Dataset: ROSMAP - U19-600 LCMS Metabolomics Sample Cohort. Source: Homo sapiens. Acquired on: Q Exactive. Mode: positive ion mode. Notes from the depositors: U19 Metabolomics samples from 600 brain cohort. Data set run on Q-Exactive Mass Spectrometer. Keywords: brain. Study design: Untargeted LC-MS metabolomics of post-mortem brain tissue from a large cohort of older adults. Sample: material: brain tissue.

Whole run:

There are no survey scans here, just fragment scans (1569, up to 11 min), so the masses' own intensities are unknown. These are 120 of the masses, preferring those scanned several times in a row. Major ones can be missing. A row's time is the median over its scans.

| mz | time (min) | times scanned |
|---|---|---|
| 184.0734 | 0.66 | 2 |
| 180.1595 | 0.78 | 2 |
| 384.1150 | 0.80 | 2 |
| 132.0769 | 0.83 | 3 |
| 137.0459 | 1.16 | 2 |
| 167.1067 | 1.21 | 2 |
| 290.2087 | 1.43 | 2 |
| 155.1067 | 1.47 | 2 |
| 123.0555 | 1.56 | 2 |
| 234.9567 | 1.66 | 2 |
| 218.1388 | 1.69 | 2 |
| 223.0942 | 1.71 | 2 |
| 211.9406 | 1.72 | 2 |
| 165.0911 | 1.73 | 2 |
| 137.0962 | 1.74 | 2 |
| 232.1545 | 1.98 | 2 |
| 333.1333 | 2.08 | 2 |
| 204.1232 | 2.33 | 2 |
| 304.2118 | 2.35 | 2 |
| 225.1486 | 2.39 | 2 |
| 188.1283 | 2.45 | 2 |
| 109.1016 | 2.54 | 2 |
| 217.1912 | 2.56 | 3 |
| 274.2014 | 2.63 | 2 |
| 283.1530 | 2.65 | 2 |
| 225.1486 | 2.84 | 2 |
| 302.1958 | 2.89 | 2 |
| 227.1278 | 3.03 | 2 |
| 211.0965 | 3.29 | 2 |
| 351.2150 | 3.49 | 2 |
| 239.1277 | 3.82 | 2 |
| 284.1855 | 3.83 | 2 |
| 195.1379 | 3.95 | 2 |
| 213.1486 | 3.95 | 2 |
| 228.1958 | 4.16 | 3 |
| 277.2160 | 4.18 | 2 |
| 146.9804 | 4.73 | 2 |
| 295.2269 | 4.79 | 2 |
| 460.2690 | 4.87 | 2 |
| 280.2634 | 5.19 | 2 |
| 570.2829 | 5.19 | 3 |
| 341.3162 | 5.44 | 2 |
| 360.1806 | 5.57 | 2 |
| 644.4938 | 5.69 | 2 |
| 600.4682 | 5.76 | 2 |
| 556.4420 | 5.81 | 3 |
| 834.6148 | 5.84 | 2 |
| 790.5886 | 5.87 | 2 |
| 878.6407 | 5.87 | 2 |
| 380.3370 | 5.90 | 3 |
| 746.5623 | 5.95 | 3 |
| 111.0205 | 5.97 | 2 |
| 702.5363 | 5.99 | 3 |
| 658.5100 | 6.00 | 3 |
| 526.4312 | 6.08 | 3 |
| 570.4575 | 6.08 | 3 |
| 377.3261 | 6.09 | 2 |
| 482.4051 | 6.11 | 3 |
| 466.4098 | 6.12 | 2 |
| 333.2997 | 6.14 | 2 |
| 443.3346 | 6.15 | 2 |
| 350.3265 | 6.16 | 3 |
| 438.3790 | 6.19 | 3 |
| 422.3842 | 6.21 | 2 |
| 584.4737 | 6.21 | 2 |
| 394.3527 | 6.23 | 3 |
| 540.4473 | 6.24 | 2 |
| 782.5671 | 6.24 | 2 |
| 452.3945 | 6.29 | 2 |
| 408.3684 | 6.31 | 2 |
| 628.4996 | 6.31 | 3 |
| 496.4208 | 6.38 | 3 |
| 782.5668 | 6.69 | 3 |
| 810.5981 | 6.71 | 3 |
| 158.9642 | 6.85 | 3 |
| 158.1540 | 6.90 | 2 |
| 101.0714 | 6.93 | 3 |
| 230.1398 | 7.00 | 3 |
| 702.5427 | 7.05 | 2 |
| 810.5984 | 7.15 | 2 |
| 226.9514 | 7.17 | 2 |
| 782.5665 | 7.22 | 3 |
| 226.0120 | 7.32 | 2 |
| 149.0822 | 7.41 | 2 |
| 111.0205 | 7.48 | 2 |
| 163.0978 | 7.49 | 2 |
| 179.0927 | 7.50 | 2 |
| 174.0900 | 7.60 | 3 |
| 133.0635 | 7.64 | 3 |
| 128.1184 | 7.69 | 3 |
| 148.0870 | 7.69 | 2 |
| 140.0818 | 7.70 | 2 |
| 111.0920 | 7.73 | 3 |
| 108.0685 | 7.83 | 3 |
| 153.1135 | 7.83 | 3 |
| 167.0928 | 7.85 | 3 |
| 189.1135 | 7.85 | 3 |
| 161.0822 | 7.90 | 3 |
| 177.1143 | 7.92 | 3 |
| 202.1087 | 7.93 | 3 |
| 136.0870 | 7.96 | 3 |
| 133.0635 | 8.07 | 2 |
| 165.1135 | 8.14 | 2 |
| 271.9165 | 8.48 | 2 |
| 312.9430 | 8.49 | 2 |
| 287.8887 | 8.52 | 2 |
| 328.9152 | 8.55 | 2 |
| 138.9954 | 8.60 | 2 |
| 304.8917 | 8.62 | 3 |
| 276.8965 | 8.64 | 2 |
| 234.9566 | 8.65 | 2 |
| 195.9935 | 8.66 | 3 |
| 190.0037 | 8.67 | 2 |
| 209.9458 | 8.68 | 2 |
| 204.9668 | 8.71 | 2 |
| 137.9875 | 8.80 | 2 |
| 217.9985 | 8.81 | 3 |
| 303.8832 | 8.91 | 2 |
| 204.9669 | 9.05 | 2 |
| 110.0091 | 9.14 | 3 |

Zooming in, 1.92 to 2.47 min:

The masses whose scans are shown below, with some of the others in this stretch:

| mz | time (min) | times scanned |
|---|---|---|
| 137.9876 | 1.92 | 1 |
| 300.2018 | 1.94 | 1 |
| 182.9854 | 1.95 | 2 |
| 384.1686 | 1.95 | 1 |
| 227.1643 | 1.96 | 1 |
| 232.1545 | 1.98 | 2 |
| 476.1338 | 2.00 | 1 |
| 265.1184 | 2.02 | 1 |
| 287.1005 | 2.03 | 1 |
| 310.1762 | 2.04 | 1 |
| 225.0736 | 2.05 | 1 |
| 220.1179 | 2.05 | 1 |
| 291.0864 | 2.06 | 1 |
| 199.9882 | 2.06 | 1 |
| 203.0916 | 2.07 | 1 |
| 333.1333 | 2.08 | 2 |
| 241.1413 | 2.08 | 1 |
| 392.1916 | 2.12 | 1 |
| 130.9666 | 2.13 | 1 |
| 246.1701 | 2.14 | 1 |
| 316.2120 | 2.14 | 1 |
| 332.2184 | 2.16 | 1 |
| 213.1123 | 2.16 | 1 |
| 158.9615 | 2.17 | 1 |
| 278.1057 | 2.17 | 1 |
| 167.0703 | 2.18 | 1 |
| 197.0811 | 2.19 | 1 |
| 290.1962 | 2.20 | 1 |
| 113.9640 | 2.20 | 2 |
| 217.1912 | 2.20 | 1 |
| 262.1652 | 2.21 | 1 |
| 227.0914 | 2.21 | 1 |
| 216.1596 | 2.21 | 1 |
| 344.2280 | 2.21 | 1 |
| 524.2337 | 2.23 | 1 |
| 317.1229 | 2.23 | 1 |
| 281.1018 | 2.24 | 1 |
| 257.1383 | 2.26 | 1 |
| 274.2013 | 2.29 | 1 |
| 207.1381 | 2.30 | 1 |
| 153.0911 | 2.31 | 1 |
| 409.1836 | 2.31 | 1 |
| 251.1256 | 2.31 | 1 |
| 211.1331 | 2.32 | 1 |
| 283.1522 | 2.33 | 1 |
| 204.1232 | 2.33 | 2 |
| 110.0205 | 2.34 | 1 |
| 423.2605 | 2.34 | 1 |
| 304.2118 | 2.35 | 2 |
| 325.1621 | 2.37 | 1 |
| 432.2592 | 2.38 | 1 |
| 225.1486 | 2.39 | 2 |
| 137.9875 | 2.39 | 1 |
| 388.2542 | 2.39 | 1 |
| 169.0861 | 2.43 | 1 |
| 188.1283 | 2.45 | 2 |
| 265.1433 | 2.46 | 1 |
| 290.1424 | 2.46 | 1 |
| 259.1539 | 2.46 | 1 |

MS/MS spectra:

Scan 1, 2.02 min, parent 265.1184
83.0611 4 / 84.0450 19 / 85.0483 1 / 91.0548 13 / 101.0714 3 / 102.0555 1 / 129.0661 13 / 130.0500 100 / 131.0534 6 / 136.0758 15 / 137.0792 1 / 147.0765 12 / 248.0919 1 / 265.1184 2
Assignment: Neutral formula C13H16N2O4 ([M+H]+); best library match Phenylacetylglutamine, SMILES NC(=O)CCC(NC(=O)Cc1ccccc1)C(=O)O.
Assigned peaks:
  83.0611 C4H7N2+
  84.0450 C4H6NO+
  91.0548 C7H7+ benzyl/tropylium
  101.0714 C4H9N2O+
  102.0555 C4H8NO2+
  129.0661 C5H9N2O2+
  130.0500 C5H8NO3+ (*C(CCC(N)=O)C(=O)O)
  136.0758 C8H10NO+ (*NC(=O)Cc1ccccc1)
  147.0765 C5H11N2O3+ (*NC(CCC(N)=O)C(=O)O)
  248.0919 C13H14NO4+
  265.1184 C13H17N2O4+ (precursor)

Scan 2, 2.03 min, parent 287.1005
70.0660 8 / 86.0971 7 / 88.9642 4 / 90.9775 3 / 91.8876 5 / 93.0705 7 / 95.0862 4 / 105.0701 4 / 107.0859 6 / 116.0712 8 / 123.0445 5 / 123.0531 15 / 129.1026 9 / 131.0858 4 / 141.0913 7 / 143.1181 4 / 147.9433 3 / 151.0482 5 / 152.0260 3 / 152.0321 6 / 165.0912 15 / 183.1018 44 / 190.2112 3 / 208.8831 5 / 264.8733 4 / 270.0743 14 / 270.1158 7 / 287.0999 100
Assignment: Comes out with scan 1, and together they fit one molecule, C13H16N2O4, as [M+H]+ there and [M+Na]+ here. Tentatively Phenylacetylglutamine, NC(=O)CCC(NC(=O)Cc1ccccc1)C(=O)O (C13H16N2O4, [M+Na]+). (p = 0.69). Likely class: Carboxylic acids and derivatives.
Candidates for C13H16N2O4 [M+Na]+, with the chance of each:
  0.69 Phenylacetylglutamine, NC(=O)CCC(NC(=O)Cc1ccccc1)C(=O)O
  0.31 none of these
Assigned peaks:
  70.0660 C4H8N+
  86.0971 C5H12N+
  93.0705 C7H9+
  95.0862 C7H11+
  105.0701 C8H9+
  107.0859 C8H11+
  116.0712 C5H10NO2+
  123.0445 C7H7O2+
  123.0531 C4H8N2NaO+
  129.1026 C6H13N2O+
  131.0858 C10H11+
  141.0913 C8H13O2+
  151.0482 C5H8N2NaO2+
  152.0321 C5H7NNaO3+
  165.0912 C10H13O2+
  183.1018 C10H15O3+
  270.0743 C13H13NNaO4+
  287.0999 C13H16N2NaO4+ (precursor)

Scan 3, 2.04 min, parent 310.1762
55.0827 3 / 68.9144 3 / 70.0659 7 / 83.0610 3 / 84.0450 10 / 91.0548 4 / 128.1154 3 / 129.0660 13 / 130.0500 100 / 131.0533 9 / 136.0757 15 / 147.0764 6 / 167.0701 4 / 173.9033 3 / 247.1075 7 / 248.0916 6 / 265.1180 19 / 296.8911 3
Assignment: Likely formula C15H20N2O4 ([M+NH4]+, ion C15H24N3O4+). (p = 0.81). Likely class: Carboxylic acids and derivatives.
Candidates for C15H20N2O4 [M+NH4]+, with the chance of each:
  0.14 Phenyl-butyryl-glutamine, NC(=O)CCC(NC(=O)CCCc1ccccc1)C(=O)O
  0.86 none of these
Assigned peaks:
  70.0659 C4H8N+
  84.0450 C4H6NO+
  129.0660 C5H9N2O2+
  130.0500 C5H8NO3+
  136.0757 C8H10NO+
  147.0764 C5H11N2O3+
  247.1075 C13H15N2O3+

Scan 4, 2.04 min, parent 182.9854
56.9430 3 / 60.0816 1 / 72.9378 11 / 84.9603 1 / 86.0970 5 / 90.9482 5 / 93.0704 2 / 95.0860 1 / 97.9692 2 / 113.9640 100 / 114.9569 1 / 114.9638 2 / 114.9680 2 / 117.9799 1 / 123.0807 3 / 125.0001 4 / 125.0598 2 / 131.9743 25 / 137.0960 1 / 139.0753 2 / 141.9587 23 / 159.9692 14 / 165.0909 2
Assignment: Likely inorganic or metal-containing ion. (p = 0.80)

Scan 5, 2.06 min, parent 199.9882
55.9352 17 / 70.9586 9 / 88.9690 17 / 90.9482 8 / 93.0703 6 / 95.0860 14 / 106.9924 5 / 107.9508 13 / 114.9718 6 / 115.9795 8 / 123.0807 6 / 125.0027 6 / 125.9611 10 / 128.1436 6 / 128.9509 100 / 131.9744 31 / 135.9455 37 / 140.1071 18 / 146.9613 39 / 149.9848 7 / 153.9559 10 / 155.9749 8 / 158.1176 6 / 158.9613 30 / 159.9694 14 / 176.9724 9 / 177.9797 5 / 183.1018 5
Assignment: Likely inorganic or metal-containing ion. (p = 0.80)

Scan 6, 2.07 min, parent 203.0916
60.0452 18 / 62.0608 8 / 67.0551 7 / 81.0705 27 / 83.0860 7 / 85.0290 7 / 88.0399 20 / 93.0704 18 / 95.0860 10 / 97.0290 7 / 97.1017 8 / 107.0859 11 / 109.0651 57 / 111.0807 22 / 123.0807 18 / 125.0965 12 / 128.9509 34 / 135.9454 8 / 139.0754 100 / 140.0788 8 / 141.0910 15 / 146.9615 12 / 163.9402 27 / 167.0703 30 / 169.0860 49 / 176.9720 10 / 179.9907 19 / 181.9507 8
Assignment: Likely formula C9H14O5 ([M+H]+, ion C9H15O5+). (p = 0.77).
Assigned peaks:
  67.0551 C5H7+
  81.0705 C6H9+
  83.0860 C6H11+
  85.0290 C4H5O2+
  93.0704 C7H9+
  95.0860 C7H11+
  97.0290 C5H5O2+
  97.1017 C7H13+
  107.0859 C8H11+
  109.0651 C7H9O+
  111.0807 C7H11O+
  123.0807 C8H11O+
  125.0965 C8H13O+
  139.0754 C8H11O2+
  141.0910 C8H13O2+
  167.0703 C9H11O3+

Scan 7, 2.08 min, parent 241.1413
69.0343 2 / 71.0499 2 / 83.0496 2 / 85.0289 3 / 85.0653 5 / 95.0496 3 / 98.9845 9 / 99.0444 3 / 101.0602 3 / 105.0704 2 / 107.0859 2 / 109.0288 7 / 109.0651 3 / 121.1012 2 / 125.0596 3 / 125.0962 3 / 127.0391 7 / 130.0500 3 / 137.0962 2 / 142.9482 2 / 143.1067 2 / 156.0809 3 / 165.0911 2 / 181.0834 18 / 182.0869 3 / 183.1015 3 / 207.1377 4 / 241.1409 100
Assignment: Small ions: 143.1067 C8H15O2+, 101.0602 C5H9O2+, 85.0653 C5H9O+.

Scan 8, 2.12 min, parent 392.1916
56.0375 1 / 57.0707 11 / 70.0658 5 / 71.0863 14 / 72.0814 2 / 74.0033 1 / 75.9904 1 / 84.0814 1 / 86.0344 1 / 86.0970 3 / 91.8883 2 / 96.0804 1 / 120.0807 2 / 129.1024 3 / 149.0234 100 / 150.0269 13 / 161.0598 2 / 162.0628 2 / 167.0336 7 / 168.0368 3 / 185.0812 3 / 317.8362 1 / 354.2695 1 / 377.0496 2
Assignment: Best ion formula, uncertain: C17H30NO9+. (p = 0.60).
Assigned peaks:
  57.0707 C4H9+
  71.0863 C5H11+
  149.0234 C8H5O3+
  167.0336 C8H7O4+

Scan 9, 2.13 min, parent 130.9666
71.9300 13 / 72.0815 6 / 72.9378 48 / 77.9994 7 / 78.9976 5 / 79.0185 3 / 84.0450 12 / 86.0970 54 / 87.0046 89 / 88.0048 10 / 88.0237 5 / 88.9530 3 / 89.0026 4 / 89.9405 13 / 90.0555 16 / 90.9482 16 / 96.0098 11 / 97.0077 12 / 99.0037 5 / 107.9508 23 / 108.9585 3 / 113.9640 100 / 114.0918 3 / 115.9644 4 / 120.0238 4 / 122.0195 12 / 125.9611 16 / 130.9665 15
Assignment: Probably not a sample metabolite as such: iron adduct ion, FeC2H5NO2+. A better scan would help confirm this. (p = 0.95)

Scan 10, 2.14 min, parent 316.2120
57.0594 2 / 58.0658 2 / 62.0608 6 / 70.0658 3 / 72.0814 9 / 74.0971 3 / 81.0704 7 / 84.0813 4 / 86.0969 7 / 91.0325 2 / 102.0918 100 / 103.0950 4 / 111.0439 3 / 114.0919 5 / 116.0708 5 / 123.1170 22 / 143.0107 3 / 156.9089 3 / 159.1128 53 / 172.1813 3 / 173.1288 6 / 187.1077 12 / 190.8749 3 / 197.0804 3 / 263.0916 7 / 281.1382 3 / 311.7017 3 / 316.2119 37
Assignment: Best ion formula, uncertain: C16H30NO5+. A better scan would help confirm this. (p = 0.75).
Assigned peaks:
  62.0608 C2H8NO+
  72.0814 C4H10N+
  81.0704 C6H9+
  84.0813 C5H10N+
  86.0969 C5H12N+
  102.0918 C5H12NO+
  114.0919 C6H12NO+
  116.0708 C5H10NO2+
  123.1170 C9H15+
  316.2119 C16H30NO5+ (precursor)

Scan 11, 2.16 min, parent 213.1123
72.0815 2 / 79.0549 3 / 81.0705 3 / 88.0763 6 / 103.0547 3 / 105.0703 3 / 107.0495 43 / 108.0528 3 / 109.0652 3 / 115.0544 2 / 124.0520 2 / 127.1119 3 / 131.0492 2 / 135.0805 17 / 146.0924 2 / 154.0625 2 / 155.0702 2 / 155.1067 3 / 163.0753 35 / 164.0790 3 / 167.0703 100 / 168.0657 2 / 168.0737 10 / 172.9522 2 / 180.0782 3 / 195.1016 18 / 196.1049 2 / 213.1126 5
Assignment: Tentatively 4-(3-hydroxypropyl)-2,6-dimethoxyphenol, COc1cc(CCCO)cc(OC)c1O (C11H16O4, [M+H]+). (p = 0.68). Likely class: Phenols.
Candidates for C11H16O4 [M+H]+, with the chance of each:
  0.68 4-(3-hydroxypropyl)-2,6-dimethoxyphenol, COc1cc(CCCO)cc(OC)c1O
  0.32 none of these
Assigned peaks:
  107.0495 C7H7O+
  135.0805 C9H11O+
  163.0753 C10H11O2+
  167.0703 C9H11O3+
  195.1016 C11H15O3+
  213.1126 C11H17O4+ (precursor)

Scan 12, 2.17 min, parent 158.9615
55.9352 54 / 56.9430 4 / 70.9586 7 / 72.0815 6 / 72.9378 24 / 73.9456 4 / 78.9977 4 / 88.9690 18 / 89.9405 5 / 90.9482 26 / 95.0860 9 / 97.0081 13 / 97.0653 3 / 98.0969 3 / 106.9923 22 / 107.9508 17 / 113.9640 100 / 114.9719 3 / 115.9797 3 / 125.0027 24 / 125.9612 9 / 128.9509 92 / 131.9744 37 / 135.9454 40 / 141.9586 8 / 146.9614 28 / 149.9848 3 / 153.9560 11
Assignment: Likely salt cluster ion. (p = 0.80)

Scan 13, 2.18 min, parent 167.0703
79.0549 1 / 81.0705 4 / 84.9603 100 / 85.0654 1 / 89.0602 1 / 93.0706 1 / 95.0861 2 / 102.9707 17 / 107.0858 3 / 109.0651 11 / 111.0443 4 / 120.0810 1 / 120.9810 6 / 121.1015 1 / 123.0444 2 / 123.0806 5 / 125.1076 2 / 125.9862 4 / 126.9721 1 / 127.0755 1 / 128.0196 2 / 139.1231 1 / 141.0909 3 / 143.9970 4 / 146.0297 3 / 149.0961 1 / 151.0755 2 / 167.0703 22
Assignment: Ion formula C9H11O3+; adduct and structure open. Much of the strong signal is not assigned to this ion.

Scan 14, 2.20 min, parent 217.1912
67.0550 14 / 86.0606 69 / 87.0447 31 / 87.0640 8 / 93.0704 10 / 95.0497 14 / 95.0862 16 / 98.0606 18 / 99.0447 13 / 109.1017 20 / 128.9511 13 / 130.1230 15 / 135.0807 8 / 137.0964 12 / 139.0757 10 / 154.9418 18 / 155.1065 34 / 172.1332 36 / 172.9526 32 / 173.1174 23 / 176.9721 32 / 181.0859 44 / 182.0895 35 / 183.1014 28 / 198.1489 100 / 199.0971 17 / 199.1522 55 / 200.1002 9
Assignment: Best ion formula, uncertain: C11H25N2O2+. This ion alone may not settle the call. Much of the strong signal is not assigned to this ion.

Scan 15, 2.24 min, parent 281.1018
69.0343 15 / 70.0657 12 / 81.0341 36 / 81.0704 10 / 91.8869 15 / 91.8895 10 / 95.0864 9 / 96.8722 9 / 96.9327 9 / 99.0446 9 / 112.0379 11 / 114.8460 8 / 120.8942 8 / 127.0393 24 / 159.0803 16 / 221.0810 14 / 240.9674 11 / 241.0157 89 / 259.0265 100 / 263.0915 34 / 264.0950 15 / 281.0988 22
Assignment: Mass differences fit H2O to 263.0915, C2H4O2 to 221.0810. Small ions: 127.0393 C6H7O3+, 99.0446 C5H7O2+, 81.0704 C6H9+, 81.0341 C5H5O+, 70.0657 C4H8N+.

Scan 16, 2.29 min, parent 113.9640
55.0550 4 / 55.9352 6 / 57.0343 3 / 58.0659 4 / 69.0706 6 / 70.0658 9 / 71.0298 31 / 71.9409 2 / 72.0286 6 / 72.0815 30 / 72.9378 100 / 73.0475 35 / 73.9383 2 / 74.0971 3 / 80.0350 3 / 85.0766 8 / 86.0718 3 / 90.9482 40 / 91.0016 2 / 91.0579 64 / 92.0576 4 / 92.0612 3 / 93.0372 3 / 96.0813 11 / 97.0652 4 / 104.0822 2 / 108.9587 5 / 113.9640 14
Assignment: Probably not a sample metabolite as such: iron adduct ion, FeC2H4NO+. (p = 0.97)

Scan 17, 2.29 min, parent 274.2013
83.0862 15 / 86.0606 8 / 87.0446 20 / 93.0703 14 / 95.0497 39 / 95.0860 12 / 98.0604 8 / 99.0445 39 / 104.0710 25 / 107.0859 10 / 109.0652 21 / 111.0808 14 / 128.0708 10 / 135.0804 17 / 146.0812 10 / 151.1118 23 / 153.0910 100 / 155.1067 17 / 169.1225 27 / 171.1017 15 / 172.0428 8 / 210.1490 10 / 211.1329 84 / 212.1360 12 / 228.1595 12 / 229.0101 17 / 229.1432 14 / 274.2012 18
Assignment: Best ion formula, uncertain: C14H28NO4+. (p = 0.72).
Assigned peaks:
  83.0862 C6H11+
  87.0446 C4H7O2+
  93.0703 C7H9+
  95.0497 C6H7O+
  95.0860 C7H11+
  99.0445 C5H7O2+
  107.0859 C8H11+
  109.0652 C7H9O+
  111.0808 C7H11O+
  135.0804 C9H11O+
  155.1067 C9H15O2+
  169.1225 C10H17O2+
  171.1017 C9H15O3+
  210.1490 C12H20NO2+
  211.1329 C12H19O3+
  228.1595 C12H22NO3+
  229.1432 C12H21O4+
  274.2012 C14H28NO4+ (precursor)

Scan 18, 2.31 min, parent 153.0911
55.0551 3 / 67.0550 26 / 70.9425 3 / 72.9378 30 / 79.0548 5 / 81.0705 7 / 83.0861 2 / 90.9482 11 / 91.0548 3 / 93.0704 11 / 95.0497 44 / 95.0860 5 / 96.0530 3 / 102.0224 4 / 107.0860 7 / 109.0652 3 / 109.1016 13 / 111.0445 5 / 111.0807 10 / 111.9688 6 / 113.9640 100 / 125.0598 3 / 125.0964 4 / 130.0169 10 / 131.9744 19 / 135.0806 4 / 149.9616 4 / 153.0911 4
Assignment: Ion formula C9H13O2+; adduct and structure open. Possibly formed in the source. Much of the strong signal is not assigned to this ion.

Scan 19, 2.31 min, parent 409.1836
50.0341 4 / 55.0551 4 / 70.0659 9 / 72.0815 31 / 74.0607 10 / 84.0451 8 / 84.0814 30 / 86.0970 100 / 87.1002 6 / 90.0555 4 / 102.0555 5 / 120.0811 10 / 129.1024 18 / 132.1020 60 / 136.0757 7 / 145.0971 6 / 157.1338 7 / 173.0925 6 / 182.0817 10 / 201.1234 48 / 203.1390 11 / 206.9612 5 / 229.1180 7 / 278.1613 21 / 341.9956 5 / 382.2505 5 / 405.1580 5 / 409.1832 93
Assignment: Small ions: 173.0925 C7H13N2O3+, 157.1338 C8H17N2O+, 145.0971 C6H13N2O2+, 136.0757 C8H10NO+, 132.1020 C6H14NO2+, 129.1024 C6H13N2O+, 120.0811 C8H10N+, 102.0555 C4H8NO2+, 86.0970 C5H12N+, 84.0814 C5H10N+, 84.0451 C4H6NO+, 74.0607 C3H8NO+.

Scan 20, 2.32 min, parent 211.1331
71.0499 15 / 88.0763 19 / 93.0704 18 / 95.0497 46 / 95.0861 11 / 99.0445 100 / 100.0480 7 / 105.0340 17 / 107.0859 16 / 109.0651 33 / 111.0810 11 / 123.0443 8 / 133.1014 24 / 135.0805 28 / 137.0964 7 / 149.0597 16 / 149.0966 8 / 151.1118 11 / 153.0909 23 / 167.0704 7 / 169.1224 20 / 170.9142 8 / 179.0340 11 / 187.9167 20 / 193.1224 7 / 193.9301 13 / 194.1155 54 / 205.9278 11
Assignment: Likely formula C12H18O3 ([M+H]+, ion C12H19O3+). (p = 0.79).
Assigned peaks:
  71.0499 C4H7O+
  93.0704 C7H9+
  95.0497 C6H7O+
  95.0861 C7H11+
  99.0445 C5H7O2+
  105.0340 C7H5O+
  107.0859 C8H11+
  109.0651 C7H9O+
  111.0810 C7H11O+
  123.0443 C7H7O2+
  133.1014 C10H13+
  135.0805 C9H11O+
  137.0964 C9H13O+
  149.0597 C9H9O2+
  149.0966 C10H13O+
  151.1118 C10H15O+
  153.0909 C9H13O2+
  167.0704 C9H11O3+
  169.1224 C10H17O2+
  193.1224 C12H17O2+

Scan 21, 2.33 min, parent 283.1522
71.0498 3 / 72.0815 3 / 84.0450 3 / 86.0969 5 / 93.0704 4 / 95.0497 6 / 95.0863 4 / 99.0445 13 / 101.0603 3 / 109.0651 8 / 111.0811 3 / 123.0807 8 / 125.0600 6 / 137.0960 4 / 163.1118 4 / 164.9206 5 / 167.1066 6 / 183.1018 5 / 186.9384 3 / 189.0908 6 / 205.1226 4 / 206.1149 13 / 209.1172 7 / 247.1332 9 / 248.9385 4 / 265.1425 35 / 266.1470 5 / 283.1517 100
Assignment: Mass differences fit H2O to 265.1425. Small ions: 163.1118 C11H15O+, 111.0811 C7H11O+, 101.0603 C5H9O2+, 99.0445 C5H7O2+, 95.0863 C7H11+, 93.0704 C7H9+, 86.0969 C5H12N+, 84.0450 C4H6NO+, 72.0815 C4H10N+, 71.0498 C4H7O+.

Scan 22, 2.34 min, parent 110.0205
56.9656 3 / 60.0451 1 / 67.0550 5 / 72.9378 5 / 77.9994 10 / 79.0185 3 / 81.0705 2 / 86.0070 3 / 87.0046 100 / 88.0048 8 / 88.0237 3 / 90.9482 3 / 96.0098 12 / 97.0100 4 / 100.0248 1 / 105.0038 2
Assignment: Likely inorganic or metal-containing ion. A better scan would help confirm this. (p = 0.89)

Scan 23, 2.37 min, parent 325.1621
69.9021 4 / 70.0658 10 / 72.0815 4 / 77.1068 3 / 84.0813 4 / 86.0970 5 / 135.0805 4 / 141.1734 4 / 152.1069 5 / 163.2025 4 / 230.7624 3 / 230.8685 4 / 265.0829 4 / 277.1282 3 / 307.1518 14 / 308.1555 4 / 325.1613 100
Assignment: Mass differences fit H2O to 307.1518. Small ions: 135.0805 C9H11O+, 86.0970 C5H12N+, 84.0813 C5H10N+, 70.0658 C4H8N+.

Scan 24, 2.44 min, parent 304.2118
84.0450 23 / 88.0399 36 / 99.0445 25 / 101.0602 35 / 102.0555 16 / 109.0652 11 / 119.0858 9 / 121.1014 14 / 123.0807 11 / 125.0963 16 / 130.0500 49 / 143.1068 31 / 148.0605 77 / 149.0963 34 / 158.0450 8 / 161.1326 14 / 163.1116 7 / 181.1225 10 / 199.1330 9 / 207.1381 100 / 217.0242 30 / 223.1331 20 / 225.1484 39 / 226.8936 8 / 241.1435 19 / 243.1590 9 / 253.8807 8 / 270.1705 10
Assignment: Best ion formula, uncertain: C15H30NO5+. (p = 0.81).
Assigned peaks:
  99.0445 C5H7O2+
  101.0602 C5H9O2+
  109.0652 C7H9O+
  119.0858 C9H11+
  121.1014 C9H13+
  123.0807 C8H11O+
  125.0963 C8H13O+
  143.1068 C8H15O2+
  149.0963 C10H13O+
  158.0450 C6H8NO4+
  161.1326 C12H17+
  163.1116 C11H15O+
  199.1330 C11H19O3+
  207.1381 C13H19O2+
  223.1331 C13H19O3+
  225.1484 C13H21O3+
  241.1435 C13H21O4+
  243.1590 C13H23O4+
  270.1705 C14H24NO4+

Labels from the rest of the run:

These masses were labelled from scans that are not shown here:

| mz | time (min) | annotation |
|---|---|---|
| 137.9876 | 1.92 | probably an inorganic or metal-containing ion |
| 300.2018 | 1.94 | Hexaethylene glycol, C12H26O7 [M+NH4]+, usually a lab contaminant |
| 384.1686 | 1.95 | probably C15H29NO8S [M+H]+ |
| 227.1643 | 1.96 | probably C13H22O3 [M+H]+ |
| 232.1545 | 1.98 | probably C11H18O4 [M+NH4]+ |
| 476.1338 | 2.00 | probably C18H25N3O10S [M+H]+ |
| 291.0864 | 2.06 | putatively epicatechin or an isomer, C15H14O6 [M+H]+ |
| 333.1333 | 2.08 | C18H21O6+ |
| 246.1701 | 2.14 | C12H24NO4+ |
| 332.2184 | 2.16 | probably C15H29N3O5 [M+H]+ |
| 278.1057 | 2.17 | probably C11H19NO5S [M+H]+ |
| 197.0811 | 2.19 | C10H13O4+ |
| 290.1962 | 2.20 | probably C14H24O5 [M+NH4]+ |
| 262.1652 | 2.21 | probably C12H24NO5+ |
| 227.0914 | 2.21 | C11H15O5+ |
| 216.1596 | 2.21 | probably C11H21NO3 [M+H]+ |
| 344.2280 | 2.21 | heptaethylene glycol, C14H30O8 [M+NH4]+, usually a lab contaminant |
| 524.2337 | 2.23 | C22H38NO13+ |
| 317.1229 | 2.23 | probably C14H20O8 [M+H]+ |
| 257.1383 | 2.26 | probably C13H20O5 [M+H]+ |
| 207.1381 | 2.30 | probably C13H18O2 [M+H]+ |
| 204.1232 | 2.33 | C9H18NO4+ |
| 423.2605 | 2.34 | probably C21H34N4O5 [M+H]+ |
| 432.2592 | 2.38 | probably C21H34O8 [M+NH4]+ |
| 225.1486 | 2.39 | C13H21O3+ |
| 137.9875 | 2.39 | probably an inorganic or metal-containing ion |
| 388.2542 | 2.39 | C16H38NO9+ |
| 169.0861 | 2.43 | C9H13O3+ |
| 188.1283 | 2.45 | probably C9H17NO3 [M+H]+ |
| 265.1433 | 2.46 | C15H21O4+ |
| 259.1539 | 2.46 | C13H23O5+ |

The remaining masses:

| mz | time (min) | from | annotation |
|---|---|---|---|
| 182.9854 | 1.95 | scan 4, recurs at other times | probably an inorganic or metal-containing ion (perhaps background, or a peak's tail) |
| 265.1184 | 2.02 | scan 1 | putatively Phenylacetylglutamine, C13H16N2O4 [M+H]+ |
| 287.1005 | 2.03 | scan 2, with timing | probably [M+Na]+ of the molecule that gives 265.1184 (putatively Phenylacetylglutamine) |
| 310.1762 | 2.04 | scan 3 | probably C15H20N2O4 [M+NH4]+ |
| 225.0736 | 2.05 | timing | probably [M+Na]+ of the molecule that gives 203.0916 (C9H14O5) |
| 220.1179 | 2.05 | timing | probably [M+NH4]+ of the molecule that gives 203.0916 (C9H14O5) |
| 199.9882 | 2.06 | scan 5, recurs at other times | probably an inorganic or metal-containing ion (perhaps background, or a peak's tail) |
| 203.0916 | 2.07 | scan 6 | probably C9H14O5 [M+H]+ |
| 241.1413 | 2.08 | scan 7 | unknown |
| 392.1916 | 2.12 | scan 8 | tentatively C17H30NO9+ |
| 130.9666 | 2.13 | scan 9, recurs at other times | probably an iron adduct ion (perhaps background, or a peak's tail) |
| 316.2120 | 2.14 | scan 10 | tentatively C16H30NO5+ |
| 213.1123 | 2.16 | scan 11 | tentatively 4-(3-hydroxypropyl)-2,6-dimethoxyphenol, C11H16O4 [M+H]+ |
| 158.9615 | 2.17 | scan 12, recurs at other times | probably a salt cluster ion (perhaps background, or a peak's tail) |
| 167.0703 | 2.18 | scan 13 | probably C9H11O3+ (the spectrum may be mixed) |
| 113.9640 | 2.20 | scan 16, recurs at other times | probably an iron adduct ion (perhaps background, or a peak's tail) |
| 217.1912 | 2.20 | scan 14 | tentatively C11H25N2O2+ (the spectrum may be mixed) |
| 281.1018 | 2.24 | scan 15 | unknown |
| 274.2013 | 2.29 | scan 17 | tentatively C14H28NO4+ |
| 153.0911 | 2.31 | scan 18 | probably C9H13O2+ (the spectrum may be mixed) |
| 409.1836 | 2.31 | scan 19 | unknown |
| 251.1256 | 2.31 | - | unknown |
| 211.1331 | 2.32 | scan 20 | probably C12H18O3 [M+H]+ |
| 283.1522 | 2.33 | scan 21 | unknown |
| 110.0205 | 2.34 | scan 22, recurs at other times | probably an inorganic or metal-containing ion (perhaps background, or a peak's tail) |
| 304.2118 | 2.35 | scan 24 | tentatively C15H30NO5+ |
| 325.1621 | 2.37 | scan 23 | unknown |
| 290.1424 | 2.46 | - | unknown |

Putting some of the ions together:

- At 2.02 min, 2 masses probably come from one molecule, putatively Phenylacetylglutamine (C13H16N2O4): 265.1184 [M+H]+ and 287.1005 [M+Na]+.
- At 2.07 min, 3 masses probably come from one molecule, C9H14O5: 203.0916 [M+H]+, 225.0736 [M+Na]+ and 220.1179 [M+NH4]+.